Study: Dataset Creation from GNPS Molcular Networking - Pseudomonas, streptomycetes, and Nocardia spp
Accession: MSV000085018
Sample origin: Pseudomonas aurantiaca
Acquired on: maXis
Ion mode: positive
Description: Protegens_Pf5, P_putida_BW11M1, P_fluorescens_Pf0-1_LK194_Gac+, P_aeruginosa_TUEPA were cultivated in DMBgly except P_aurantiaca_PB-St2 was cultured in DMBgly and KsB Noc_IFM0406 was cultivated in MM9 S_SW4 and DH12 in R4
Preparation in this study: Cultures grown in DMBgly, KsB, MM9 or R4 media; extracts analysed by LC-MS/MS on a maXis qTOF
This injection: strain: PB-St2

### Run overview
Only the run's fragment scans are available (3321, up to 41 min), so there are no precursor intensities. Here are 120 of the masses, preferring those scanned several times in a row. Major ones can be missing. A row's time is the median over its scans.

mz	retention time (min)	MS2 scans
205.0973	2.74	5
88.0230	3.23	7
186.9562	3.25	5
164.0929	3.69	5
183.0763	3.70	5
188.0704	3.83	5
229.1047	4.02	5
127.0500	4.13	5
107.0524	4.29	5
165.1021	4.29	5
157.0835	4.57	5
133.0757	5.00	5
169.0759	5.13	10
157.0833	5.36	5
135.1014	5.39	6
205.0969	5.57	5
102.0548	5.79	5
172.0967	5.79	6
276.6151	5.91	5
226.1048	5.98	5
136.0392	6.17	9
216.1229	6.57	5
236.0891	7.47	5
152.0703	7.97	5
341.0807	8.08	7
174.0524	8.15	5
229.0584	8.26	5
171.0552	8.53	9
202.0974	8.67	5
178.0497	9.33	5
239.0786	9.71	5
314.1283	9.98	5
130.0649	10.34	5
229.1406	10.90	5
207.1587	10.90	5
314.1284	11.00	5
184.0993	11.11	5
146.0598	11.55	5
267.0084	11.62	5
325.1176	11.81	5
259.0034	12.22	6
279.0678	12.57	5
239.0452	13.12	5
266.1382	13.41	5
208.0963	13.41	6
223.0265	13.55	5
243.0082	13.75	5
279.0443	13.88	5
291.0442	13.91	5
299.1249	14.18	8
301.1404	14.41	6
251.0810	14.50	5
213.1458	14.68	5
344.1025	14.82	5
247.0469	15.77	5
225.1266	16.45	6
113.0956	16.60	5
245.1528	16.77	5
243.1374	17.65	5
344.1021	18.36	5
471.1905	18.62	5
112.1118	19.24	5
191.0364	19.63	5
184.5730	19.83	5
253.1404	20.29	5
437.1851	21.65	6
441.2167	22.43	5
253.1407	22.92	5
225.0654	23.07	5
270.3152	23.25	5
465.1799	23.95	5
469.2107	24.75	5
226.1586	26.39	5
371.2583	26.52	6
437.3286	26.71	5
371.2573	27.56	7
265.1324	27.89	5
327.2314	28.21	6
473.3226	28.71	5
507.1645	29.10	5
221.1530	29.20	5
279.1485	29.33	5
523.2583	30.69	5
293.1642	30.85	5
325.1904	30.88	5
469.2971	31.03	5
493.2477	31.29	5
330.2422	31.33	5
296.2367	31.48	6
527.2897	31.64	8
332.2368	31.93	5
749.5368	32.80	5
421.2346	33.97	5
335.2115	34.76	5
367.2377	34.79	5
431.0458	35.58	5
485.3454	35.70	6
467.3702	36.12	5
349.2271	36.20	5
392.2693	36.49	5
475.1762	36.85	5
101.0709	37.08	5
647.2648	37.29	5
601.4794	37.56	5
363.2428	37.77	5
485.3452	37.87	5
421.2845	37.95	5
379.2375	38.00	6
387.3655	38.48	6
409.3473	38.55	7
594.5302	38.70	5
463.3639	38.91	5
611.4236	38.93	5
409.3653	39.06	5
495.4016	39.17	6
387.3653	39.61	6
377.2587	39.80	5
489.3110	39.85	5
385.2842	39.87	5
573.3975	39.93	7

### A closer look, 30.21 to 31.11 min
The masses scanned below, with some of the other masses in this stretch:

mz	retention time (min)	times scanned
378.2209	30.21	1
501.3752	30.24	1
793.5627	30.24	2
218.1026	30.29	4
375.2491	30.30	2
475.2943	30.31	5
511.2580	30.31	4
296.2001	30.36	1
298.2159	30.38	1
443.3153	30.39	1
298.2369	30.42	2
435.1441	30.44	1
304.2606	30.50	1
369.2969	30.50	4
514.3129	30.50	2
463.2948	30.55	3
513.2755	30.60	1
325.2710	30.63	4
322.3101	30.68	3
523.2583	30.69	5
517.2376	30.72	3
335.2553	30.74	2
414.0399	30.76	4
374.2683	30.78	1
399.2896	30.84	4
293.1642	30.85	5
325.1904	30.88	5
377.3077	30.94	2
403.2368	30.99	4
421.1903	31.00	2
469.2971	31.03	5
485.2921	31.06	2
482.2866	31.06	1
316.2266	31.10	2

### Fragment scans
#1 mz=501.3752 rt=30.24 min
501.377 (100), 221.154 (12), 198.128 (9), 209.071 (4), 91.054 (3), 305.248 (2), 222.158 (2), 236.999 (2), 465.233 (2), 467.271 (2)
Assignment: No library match. Formula: undetermined. Low-mass fragments fit 91.054 C7H7+. Possible markers: 91.054 (benzyl or tropylium).

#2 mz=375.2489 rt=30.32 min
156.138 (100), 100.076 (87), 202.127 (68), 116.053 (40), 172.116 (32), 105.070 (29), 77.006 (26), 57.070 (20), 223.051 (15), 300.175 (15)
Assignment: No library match. Formula: undetermined. Low-mass fragments fit 105.070 C8H9+, 57.070 C4H9+.

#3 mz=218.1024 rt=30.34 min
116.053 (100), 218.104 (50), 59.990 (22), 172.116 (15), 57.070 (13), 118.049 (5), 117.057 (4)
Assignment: Ion C10H20NS2+, likely [M+H]+ of C10H19NS2; structure open. Confidence 0.76.
Annotated peaks: 57.070 C4H9+ (loss of C6H11NS2); 59.990 CH2NS+ (loss of C9H18S); 116.053 C5H10NS+ (loss of C5H10S); 172.116 C9H18NS+ (loss of CH2S); 218.104 precursor

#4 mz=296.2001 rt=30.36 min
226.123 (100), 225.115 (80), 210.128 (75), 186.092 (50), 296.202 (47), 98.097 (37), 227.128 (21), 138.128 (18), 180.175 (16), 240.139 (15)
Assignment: Ion formula probably C20H26NO+. Confidence 0.79.
Annotated peaks: 98.097 C6H12N+ (loss of C14H14O); 138.128 C9H16N+ (loss of C11H10O); 180.175 C12H22N+ (loss of C8H4O); 186.092 C12H12NO+ (loss of C8H14); 210.128 C15H16N+ (loss of C5H10O); 225.115 C15H15NO+•; 226.123 C15H16NO+ (loss of C5H10); 240.139 C16H18NO+ (loss of C4H8); 296.202 precursor

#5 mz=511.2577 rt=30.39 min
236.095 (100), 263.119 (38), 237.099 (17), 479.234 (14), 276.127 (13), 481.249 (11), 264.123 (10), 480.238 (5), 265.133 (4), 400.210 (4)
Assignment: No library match. Formula: undetermined. Losses from the precursor: CH2O to 481.249, CH4O to 479.234.

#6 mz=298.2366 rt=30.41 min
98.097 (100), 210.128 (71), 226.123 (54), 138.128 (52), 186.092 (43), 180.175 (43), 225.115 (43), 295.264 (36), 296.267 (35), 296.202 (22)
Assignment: Ion C17H32NO3+, likely [M+H]+ of C17H31NO3; structure open. Some main peaks are unassigned, so the spectrum may be mixed.

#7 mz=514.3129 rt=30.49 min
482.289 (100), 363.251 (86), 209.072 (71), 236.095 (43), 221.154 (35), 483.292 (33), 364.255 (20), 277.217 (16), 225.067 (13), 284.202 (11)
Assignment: Ion C28H45NNaO6+, likely [M+Na]+ of C28H45NO6; structure open. Confidence 0.79.
Annotated peaks: 221.154 C14H21O2+; 277.217 C18H29O2+; 284.202 C19H26NO+; 482.289 C27H41NNaO5+ (loss of CH4O)

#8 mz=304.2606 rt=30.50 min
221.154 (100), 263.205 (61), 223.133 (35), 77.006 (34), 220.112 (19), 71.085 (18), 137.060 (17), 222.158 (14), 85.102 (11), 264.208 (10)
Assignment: Composition C18H35NNaO+; not identified further. This ion alone may not settle the call. Some main peaks are unassigned, so the spectrum may be mixed.

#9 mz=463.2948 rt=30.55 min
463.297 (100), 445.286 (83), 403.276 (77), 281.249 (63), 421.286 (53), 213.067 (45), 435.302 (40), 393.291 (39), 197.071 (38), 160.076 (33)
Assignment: Best formula C29H38N2O3 as [M+H]+; not identified further.
Annotated peaks: 160.076 C10H10NO+; 197.071 C12H9N2O+; 213.067 C12H9N2O2+; 281.249 C18H33O2+ (loss of C11H6N2O); 393.291 C26H37N2O+ (loss of C3H2O2); 403.276 C27H35N2O+ (loss of C2H4O2); 421.286 C27H37N2O2+ (loss of C2H2O); 435.302 C28H39N2O2+ (loss of CO); 445.286 C29H37N2O2+ (loss of H2O); 463.297 precursor

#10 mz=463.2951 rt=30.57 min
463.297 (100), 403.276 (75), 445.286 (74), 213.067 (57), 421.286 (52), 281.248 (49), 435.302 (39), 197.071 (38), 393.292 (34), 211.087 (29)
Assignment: Level 4: C29H38N2O3 | [M+H]+.
Annotated peaks: 197.071 C12H9N2O+; 211.087 C13H11N2O+; 213.067 C12H9N2O2+; 281.248 C18H33O2+ (loss of C11H6N2O); 393.292 C26H37N2O+ (loss of C3H2O2); 403.276 C27H35N2O+ (loss of C2H4O2); 421.286 C27H37N2O2+ (loss of C2H2O); 435.302 C28H39N2O2+ (loss of CO); 445.286 C29H37N2O2+ (loss of H2O); 463.297 precursor

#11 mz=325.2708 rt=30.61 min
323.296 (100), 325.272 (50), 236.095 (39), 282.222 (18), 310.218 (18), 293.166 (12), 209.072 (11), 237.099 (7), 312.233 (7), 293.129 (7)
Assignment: Ion formula probably C18H38NaO3+. This ion alone may not settle the call. Some main peaks are unassigned, so the spectrum may be mixed.

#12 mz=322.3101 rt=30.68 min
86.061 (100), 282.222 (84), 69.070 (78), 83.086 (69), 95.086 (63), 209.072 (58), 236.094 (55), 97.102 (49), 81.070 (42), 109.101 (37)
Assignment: [M+H]+ of C21H39NO; a weak lead is N-propan-2-yloctadeca-9,12-dienamide, CCCCCC=CCC=CCCCCCCCC(=O)NC(C)C or something close to it. Confidence 0.51.
Annotated peaks: 69.070 C5H9+; 81.070 C6H9+; 83.086 C6H11+; 86.061 C4H8NO+; 95.086 C7H11+; 97.102 C7H13+; 109.101 C8H13+
Candidates for C21H39NO [M+H]+, with the chance of each: 29% N-propan-2-yloctadeca-9,12-dienamide, CCCCCC=CCC=CCCCCCCCC(=O)NC(C)C; 4% N-propyloctadeca-9,12-dienamide, CCCCCC=CCC=CCCCCCCCC(=O)NCCC; 67% other

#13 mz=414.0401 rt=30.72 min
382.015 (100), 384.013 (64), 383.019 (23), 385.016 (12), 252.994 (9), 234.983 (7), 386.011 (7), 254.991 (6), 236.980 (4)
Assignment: Ion C20H14Cl2N3O3+, likely [M+H]+ of C20H13Cl2N3O3; structure open. Confidence 0.95.
Annotated peaks: 234.983 C11H5Cl2N2+ (loss of C9H9NO3); 252.994 C11H7Cl2N2O+ (loss of C9H7NO2); 382.015 C19H10Cl2N3O2+ (loss of CH4O); 386.011 C18H10Cl2N3O3+ (loss of C2H4)

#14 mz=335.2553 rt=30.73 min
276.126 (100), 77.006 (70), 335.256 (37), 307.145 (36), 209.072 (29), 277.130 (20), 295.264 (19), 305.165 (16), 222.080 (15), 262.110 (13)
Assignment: Likely calcium adduct ion: CaC15H39N2O3+. Confidence 0.56.

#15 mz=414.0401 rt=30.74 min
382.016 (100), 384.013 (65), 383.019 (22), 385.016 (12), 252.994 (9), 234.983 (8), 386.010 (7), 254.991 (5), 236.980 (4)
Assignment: Ion C20H14Cl2N3O3+, likely [M+H]+ of C20H13Cl2N3O3; structure open. Confidence 0.95.
Annotated peaks: 234.983 C11H5Cl2N2+ (loss of C9H9NO3); 252.994 C11H7Cl2N2O+ (loss of C9H7NO2); 382.016 C19H10Cl2N3O2+ (loss of CH4O); 386.010 C18H10Cl2N3O3+ (loss of C2H4)

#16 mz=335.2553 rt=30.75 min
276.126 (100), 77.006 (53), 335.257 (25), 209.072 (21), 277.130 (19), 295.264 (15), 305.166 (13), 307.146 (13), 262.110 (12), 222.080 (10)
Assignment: Likely calcium adduct ion: CaC15H39N2O3+. Confidence 0.56.

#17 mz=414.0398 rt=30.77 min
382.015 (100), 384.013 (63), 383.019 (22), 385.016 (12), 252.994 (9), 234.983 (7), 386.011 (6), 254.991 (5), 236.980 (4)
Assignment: Ion C20H14Cl2N3O3+, likely [M+H]+ of C20H13Cl2N3O3; structure open. Confidence 0.95.
Annotated peaks: 234.983 C11H5Cl2N2+ (loss of C9H9NO3); 252.994 C11H7Cl2N2O+ (loss of C9H7NO2); 382.015 C19H10Cl2N3O2+ (loss of CH4O); 386.011 C18H10Cl2N3O3+ (loss of C2H4)

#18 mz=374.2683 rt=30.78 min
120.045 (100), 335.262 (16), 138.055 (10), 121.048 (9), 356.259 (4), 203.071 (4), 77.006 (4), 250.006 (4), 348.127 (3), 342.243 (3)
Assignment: Tentatively the lipid FA 16:1 amide of 2-aminobenzoic acid (C23H35NO3, [M+H]+). Confidence 0.69.
Annotated peaks: 120.045 C7H6NO+; 138.055 C7H8NO2+; 356.259 C23H34NO2+ (loss of H2O)

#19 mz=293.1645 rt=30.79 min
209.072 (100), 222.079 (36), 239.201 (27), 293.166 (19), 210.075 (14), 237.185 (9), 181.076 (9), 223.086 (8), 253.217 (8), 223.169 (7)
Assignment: Composition C19H21N2O+; not identified further. Confidence 0.91.
Annotated peaks: 181.076 C12H9N2+ (loss of C7H12O); 209.072 C13H9N2O+ (loss of C6H12); 222.079 C14H10N2O+•; 223.086 C14H11N2O+ (loss of C5H10); 293.166 precursor

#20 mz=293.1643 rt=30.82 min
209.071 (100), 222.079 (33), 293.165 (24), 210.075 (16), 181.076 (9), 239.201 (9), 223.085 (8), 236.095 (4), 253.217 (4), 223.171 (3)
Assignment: Composition C19H21N2O+; not identified further. Confidence 0.91.
Annotated peaks: 181.076 C12H9N2+ (loss of C7H12O); 209.071 C13H9N2O+ (loss of C6H12); 222.079 C14H10N2O+•; 293.165 precursor

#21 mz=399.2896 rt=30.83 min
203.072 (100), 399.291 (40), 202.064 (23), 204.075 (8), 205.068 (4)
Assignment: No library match. Formula candidates: C21H44NaO3S+, score 0.08.

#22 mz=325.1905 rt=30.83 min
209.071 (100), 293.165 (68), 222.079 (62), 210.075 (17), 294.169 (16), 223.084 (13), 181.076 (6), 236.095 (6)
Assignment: Composition C20H25N2O2+; not identified further. Confidence 0.99.
Annotated peaks: 181.076 C12H9N2+ (loss of C8H16O2); 209.071 C13H9N2O+ (loss of C7H16O); 222.079 C14H10N2O+•; 293.165 C19H21N2O+ (loss of CH4O)

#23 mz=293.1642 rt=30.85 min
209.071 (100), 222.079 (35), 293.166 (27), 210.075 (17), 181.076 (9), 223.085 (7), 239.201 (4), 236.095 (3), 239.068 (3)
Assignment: Composition C19H21N2O+; not identified further. Confidence 0.91.
Annotated peaks: 181.076 C12H9N2+ (loss of C7H12O); 209.071 C13H9N2O+ (loss of C6H12); 222.079 C14H10N2O+•; 293.166 precursor

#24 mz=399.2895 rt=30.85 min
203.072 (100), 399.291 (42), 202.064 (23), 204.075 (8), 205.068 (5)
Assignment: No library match. Formula candidates: C21H44NaO3S+, score 0.09.

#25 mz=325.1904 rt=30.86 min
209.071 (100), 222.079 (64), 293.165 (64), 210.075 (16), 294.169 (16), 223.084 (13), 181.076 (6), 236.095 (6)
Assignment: Composition C20H25N2O2+; not identified further. Confidence 0.99.
Annotated peaks: 181.076 C12H9N2+ (loss of C8H16O2); 209.071 C13H9N2O+ (loss of C7H16O); 222.079 C14H10N2O+•; 293.165 C19H21N2O+ (loss of CH4O)

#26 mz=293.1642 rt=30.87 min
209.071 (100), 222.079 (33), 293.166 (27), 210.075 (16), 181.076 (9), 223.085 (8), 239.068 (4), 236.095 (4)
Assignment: Composition C19H21N2O+; not identified further. Confidence 0.91.
Annotated peaks: 181.076 C12H9N2+ (loss of C7H12O); 209.071 C13H9N2O+ (loss of C6H12); 222.079 C14H10N2O+•; 293.166 precursor

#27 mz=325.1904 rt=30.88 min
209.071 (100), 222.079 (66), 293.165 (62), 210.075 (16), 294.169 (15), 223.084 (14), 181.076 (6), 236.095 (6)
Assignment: Composition C20H25N2O2+; not identified further. Confidence 0.99.
Annotated peaks: 181.076 C12H9N2+ (loss of C8H16O2); 209.071 C13H9N2O+ (loss of C7H16O); 222.079 C14H10N2O+•; 293.165 C19H21N2O+ (loss of CH4O)

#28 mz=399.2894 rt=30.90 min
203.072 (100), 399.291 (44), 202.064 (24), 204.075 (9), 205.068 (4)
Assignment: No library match. Formula candidates: C21H44NaO3S+, score 0.08.

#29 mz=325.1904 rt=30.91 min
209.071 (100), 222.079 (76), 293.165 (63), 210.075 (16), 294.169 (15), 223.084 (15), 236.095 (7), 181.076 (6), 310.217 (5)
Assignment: Composition C20H25N2O2+; not identified further. Confidence 0.99.
Annotated peaks: 181.076 C12H9N2+ (loss of C8H16O2); 209.071 C13H9N2O+ (loss of C7H16O); 222.079 C14H10N2O+•; 293.165 C19H21N2O+ (loss of CH4O)

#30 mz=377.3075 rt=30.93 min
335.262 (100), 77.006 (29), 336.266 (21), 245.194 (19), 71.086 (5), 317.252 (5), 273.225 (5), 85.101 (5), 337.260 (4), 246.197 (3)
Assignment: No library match. Formula candidates: C21H45O3S+, score 0.60. If right, neutral C21H44O3S, [M+H]+. Assuming C21H45O3S+: fragments: 335.262 C18H39O3S+, 317.252 C18H37O2S+, 273.225 C16H33OS+, 245.194 C14H29OS+, 85.101 C6H13+, 77.006 C2H5OS+, 71.086 C5H11+. Losses from the precursor: C3H6 to 335.262.

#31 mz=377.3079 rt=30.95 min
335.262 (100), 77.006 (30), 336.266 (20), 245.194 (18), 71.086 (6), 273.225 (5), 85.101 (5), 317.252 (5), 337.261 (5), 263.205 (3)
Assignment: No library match. Formula candidates: C21H45O3S+, score 0.45. Losses from the precursor: C3H6 to 335.262. Low-mass fragments fit 85.101 C6H13+, 71.086 C5H11+.

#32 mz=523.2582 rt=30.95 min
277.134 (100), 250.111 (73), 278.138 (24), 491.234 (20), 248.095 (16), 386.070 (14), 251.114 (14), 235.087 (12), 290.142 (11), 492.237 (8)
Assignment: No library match. Formula candidates: C33H35N2O4+, score 0.08. Losses from the precursor: CH4O to 491.234.

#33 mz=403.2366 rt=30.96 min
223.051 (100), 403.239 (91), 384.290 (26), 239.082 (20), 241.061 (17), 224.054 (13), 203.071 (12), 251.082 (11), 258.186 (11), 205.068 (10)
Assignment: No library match. Formula candidates: C18H35N4O4S+, score 0.10.

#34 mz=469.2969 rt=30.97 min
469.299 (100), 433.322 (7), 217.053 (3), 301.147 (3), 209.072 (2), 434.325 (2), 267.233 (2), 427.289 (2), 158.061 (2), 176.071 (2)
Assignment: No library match. Formula: undetermined. Losses from the precursor: HCl to 433.322, C2H2O to 427.289.

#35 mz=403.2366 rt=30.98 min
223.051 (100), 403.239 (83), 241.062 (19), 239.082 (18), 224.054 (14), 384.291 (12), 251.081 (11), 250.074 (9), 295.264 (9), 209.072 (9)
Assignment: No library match. Formula candidates: C26H31N2O2+, score 0.61; C18H35N4O4S+, score 0.12. If right, neutral C26H30N2O2, [M+H]+. Assuming C26H31N2O2+: fragments: 251.081 C15H11N2O2+, 239.082 C14H11N2O2+, 223.051 C13H7N2O2+, 209.072 C13H9N2O+.

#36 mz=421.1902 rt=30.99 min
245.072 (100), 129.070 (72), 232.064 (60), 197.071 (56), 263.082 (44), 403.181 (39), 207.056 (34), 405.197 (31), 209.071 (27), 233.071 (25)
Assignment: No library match. Formula candidates: C20H29N4O4S+, score 0.35. Losses from the precursor: H2O to 403.181. Low-mass fragments fit 129.070 C10H9+.

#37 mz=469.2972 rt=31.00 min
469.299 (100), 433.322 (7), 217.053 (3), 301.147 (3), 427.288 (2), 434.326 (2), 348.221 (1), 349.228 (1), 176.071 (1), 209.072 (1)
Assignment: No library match. Formula: undetermined. Losses from the precursor: HCl to 433.322, C2H2O to 427.288.

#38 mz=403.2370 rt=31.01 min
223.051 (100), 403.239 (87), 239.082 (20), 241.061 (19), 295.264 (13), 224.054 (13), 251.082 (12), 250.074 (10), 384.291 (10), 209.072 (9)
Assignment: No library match. Formula candidates: C26H31N2O2+, score 0.65; C18H35N4O4S+, score 0.16. If right, neutral C26H30N2O2, [M+H]+. Assuming C26H31N2O2+: assigned product ions: 251.082 C15H11N2O2+, 239.082 C14H11N2O2+, 223.051 C13H7N2O2+, 209.072 C13H9N2O+.

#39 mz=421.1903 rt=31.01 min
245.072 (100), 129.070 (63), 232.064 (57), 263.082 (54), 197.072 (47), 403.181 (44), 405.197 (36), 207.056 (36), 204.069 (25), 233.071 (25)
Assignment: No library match. Formula candidates: C28H25N2O2+, score 0.86; C20H29N4O4S+, score 0.10. If right, neutral C28H24N2O2, [M+H]+. Assuming C28H25N2O2+: fragment formulas: 403.181 C28H23N2O+, 263.082 C16H11N2O2+, 245.072 C16H9N2O+, 233.071 C15H9N2O+, 207.056 C13H7N2O+, 197.072 C12H9N2O+, 129.070 C10H9+. Losses from the precursor: H2O to 403.181.

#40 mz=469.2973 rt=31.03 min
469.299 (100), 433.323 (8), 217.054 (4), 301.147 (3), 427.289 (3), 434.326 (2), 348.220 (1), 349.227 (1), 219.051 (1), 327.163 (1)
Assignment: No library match. Formula: undetermined. Losses from the precursor: HCl to 433.323, C2H2O to 427.289.

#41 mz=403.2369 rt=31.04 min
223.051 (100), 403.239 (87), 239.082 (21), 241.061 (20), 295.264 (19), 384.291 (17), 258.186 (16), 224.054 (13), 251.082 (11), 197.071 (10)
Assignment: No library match. Formula candidates: C26H31N2O2+, score 0.53; C18H35N4O4S+, score 0.15. If right, neutral C26H30N2O2, [M+H]+. Assuming C26H31N2O2+: assigned product ions: 258.186 C17H24NO+, 251.082 C15H11N2O2+, 239.082 C14H11N2O2+, 223.051 C13H7N2O2+, 197.071 C12H9N2O+.

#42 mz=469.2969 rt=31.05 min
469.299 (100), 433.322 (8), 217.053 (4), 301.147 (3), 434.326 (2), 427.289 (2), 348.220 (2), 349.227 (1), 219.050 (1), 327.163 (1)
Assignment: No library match. Formula: undetermined. Losses from the precursor: HCl to 433.322, C2H2O to 427.289.

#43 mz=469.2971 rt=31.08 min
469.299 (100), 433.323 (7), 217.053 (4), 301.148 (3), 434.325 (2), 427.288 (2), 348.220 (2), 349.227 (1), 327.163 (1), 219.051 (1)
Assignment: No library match. Formula candidates: C29H42ClN2O+, score 0.08. Losses from the precursor: HCl to 433.323, C2H2O to 427.288.

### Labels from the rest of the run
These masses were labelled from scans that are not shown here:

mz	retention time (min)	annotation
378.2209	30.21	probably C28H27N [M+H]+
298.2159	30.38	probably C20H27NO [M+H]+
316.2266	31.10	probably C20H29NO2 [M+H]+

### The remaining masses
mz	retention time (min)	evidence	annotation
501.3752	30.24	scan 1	unlabelled
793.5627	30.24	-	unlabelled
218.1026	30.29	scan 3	probably C10H19NS2 [M+H]+
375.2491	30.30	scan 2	unlabelled
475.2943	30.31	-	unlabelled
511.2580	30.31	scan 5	unlabelled
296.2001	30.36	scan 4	tentatively C20H26NO+
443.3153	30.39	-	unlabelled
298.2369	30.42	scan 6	probably C17H31NO3 [M+H]+ (the spectrum may be mixed)
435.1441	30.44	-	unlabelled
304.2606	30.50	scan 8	probably C18H35NNaO+ (the spectrum may be mixed)
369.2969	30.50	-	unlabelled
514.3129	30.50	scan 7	probably C28H45NO6 [M+Na]+
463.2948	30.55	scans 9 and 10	probably C29H38N2O3 [M+H]+
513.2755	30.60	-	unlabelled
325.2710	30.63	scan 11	tentatively C18H38NaO3+ (the spectrum may be mixed)
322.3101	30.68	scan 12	tentatively N-propan-2-yloctadeca-9,12-dienamide or an isomer, C21H39NO [M+H]+
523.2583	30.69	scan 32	unlabelled
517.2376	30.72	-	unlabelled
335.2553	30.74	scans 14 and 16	probably a calcium adduct ion
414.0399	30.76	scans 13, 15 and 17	probably C20H13Cl2N3O3 [M+H]+
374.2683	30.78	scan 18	tentatively FA 16:1 amide of 2-aminobenzoic acid, C23H35NO3 [M+H]+
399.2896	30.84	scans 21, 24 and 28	unlabelled
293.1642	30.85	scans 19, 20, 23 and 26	C19H21N2O+
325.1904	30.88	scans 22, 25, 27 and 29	C20H25N2O2+
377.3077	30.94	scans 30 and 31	unlabelled
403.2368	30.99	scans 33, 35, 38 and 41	unlabelled
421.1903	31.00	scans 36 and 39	unlabelled
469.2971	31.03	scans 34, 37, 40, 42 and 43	unlabelled
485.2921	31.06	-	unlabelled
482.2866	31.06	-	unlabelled